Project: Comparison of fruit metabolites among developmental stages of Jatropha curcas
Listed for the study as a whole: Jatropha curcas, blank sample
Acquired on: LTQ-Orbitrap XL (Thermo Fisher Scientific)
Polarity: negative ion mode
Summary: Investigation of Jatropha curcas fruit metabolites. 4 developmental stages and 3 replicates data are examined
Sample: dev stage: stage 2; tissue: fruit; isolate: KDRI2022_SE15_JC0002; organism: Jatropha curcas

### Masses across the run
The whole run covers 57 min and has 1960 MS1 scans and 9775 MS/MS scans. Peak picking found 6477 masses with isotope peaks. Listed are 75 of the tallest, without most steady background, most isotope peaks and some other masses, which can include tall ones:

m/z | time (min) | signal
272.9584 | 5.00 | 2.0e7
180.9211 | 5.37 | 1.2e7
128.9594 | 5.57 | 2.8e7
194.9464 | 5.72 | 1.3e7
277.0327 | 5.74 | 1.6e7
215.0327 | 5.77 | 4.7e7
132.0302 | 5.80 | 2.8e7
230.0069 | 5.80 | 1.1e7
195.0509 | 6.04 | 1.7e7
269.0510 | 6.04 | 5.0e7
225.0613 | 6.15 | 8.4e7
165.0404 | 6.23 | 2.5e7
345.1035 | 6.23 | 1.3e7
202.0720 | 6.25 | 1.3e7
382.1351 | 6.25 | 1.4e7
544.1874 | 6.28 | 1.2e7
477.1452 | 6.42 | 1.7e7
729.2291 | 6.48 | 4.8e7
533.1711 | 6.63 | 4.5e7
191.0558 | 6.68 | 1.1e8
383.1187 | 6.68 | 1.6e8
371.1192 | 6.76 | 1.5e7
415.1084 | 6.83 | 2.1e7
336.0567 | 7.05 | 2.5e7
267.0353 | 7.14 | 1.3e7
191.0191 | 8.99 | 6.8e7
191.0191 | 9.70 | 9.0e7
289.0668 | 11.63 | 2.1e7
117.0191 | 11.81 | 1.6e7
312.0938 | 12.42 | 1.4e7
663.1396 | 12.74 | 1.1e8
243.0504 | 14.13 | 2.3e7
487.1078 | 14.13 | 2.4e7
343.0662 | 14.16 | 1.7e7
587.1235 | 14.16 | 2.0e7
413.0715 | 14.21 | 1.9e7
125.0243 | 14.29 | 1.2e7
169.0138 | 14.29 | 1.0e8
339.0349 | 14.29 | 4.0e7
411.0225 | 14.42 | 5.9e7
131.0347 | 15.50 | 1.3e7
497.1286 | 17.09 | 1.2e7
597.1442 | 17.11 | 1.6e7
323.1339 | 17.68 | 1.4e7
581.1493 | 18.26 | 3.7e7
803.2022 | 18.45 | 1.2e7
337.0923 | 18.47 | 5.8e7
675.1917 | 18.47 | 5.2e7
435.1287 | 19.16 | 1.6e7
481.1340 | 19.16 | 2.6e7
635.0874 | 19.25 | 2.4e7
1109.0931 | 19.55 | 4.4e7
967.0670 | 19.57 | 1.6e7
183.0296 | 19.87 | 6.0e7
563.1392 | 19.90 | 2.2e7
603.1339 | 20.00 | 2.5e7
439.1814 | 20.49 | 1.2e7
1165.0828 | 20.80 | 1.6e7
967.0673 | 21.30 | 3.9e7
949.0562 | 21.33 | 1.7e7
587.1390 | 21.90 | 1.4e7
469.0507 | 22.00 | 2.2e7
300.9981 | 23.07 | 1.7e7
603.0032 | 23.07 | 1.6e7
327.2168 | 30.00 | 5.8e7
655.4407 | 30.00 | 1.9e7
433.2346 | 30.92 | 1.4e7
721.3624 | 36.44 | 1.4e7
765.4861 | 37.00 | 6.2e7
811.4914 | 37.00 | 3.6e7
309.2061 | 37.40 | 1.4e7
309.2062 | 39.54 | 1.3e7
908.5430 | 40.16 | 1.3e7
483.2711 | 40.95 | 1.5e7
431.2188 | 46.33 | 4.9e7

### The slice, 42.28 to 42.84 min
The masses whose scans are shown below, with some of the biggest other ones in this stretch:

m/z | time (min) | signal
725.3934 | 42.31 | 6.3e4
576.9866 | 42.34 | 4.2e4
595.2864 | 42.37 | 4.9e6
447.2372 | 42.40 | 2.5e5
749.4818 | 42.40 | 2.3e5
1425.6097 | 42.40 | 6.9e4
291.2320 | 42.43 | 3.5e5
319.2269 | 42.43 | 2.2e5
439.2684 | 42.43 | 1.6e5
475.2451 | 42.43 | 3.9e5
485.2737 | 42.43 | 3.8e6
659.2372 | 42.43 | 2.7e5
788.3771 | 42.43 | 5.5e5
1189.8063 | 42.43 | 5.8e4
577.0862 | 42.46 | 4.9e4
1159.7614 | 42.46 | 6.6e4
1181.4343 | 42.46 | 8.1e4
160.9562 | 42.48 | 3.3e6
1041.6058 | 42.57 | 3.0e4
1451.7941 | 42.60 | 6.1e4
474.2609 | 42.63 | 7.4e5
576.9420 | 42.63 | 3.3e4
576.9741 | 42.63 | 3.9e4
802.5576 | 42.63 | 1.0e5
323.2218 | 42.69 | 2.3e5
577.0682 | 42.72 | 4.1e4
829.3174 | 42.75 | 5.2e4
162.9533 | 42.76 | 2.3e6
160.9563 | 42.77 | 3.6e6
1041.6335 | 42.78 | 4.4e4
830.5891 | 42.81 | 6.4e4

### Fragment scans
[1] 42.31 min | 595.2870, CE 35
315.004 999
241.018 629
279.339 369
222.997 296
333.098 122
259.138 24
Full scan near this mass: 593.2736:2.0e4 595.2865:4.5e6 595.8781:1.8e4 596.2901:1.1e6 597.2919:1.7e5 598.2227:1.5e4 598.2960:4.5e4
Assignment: Best ion formula, uncertain: C27H48O12P-.

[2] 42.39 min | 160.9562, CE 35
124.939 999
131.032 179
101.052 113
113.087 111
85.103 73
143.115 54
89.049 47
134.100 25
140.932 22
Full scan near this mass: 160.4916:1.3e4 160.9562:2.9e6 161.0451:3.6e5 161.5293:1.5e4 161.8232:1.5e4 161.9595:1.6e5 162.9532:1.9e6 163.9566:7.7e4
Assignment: Best ion formula, uncertain: C6H3Cl2O-. May be an in-source fragment.

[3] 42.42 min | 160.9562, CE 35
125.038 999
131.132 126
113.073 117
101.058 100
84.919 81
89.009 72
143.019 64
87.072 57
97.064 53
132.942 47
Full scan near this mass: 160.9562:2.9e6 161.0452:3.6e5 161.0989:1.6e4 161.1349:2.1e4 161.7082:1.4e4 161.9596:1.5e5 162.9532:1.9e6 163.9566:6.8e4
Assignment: Best ion formula, uncertain: C6H3Cl2O-. May be an in-source fragment. Some main peaks are unassigned, so the spectrum may be mixed.

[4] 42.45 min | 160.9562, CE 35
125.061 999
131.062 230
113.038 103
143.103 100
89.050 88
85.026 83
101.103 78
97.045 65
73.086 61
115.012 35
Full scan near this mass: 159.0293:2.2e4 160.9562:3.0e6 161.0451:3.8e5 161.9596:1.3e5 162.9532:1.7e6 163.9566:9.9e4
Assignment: Best ion formula, uncertain: C6H3Cl2O-. A better scan would help confirm this. Some main peaks are unassigned, so the spectrum may be mixed.

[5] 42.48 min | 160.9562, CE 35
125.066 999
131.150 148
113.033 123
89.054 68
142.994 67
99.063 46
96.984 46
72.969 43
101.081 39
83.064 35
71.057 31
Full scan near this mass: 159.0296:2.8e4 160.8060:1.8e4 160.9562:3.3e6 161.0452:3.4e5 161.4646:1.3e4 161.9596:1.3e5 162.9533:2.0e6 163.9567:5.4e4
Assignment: Best ion formula, uncertain: C6H3Cl2O-. A better scan would help confirm this. Some main peaks are unassigned, so the spectrum may be mixed.

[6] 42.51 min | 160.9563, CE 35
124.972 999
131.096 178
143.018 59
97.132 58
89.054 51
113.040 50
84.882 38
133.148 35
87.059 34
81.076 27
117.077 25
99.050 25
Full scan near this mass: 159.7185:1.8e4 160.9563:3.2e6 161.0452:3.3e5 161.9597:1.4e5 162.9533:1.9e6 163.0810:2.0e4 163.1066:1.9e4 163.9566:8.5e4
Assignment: Best ion formula, uncertain: C6H3Cl2O-. A better scan would help confirm this. Some main peaks are unassigned, so the spectrum may be mixed.

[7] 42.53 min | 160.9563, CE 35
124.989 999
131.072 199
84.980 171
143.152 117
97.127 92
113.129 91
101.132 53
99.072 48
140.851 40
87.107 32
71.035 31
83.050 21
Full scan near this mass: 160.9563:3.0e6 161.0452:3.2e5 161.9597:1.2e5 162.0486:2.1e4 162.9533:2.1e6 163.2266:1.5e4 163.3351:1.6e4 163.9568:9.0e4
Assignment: Best ion formula, uncertain: C6H3Cl2O-. A better scan would help confirm this. Some main peaks are unassigned, so the spectrum may be mixed.

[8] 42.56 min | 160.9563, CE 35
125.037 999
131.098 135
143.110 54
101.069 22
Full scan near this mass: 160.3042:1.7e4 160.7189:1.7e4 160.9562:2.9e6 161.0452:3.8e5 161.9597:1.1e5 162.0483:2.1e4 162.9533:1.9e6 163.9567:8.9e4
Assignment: Best ion formula, uncertain: C6H3Cl2O-. A better scan would help confirm this. Some main peaks are unassigned, so the spectrum may be mixed.

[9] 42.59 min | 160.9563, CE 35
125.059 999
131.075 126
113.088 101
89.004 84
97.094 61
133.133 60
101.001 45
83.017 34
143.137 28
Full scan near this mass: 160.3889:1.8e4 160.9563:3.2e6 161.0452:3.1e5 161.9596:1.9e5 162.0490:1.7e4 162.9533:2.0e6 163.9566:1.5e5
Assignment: Best ion formula, uncertain: C6H3Cl2O-. A better scan would help confirm this. Some main peaks are unassigned, so the spectrum may be mixed.

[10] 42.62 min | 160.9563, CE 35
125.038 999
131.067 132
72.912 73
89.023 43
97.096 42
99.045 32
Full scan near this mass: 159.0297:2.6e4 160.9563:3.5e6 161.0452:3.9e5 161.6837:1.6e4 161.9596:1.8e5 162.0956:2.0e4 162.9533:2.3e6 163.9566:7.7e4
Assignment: Best ion formula, uncertain: C6H3Cl2O-. A better scan would help confirm this. Some main peaks are unassigned, so the spectrum may be mixed.

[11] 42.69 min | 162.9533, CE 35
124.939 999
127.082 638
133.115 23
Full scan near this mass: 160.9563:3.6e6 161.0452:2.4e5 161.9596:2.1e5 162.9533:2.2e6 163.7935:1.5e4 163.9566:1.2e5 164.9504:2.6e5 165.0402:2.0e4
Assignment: Best ion formula, uncertain: C6H3Cl2O-. What was isolated is the M+2 isotope of that ion.

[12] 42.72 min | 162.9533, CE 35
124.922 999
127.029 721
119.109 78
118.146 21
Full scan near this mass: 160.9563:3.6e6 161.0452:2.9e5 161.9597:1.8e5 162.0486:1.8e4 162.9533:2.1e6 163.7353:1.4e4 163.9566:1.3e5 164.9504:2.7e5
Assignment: Best ion formula, uncertain: C6H3Cl2O-. What was isolated is the M+2 isotope of that ion.

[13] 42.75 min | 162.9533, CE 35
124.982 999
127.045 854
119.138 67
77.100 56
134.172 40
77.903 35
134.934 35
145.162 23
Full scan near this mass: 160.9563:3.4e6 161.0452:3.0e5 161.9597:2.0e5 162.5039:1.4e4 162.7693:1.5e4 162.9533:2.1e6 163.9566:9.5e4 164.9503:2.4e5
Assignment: Best ion formula, uncertain: C6H3Cl2O-. What was isolated is the M+2 isotope of that ion.

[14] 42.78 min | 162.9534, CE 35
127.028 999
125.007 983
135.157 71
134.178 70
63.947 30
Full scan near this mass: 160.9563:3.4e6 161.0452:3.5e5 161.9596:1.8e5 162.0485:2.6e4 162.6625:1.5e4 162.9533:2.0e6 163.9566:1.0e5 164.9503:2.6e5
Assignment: Best ion formula, uncertain: C6H3Cl2O-. What was isolated is the M+2 isotope of that ion.

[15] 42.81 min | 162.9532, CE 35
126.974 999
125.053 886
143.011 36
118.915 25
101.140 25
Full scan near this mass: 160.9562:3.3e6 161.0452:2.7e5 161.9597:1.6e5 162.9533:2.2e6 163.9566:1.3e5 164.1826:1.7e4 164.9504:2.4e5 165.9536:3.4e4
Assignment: Best ion formula, uncertain: C6H3Cl2O-. What was isolated is the M+2 isotope of that ion.

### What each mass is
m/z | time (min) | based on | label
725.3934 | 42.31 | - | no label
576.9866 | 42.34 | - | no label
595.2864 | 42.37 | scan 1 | tentatively C27H48O12P-
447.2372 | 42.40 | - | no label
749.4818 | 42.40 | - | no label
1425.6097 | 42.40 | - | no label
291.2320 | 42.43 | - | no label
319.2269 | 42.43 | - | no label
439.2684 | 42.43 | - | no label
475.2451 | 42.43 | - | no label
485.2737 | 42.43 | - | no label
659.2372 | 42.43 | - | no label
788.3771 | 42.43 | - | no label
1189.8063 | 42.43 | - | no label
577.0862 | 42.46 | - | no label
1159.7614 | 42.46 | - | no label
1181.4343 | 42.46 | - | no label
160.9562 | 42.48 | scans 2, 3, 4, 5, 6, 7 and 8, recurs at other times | tentatively C6H3Cl2O- (perhaps background, or a peak's tail)
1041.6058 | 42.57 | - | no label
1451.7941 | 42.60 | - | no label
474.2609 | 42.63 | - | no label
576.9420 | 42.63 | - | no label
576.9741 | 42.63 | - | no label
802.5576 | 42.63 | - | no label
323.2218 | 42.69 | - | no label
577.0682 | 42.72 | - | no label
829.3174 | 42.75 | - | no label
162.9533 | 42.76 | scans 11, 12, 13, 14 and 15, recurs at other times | perhaps an isotope peak of C6H3Cl2O- (perhaps background, or a peak's tail)
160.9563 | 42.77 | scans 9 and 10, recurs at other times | tentatively C6H3Cl2O- (the spectrum may be mixed) (perhaps background, or a peak's tail)
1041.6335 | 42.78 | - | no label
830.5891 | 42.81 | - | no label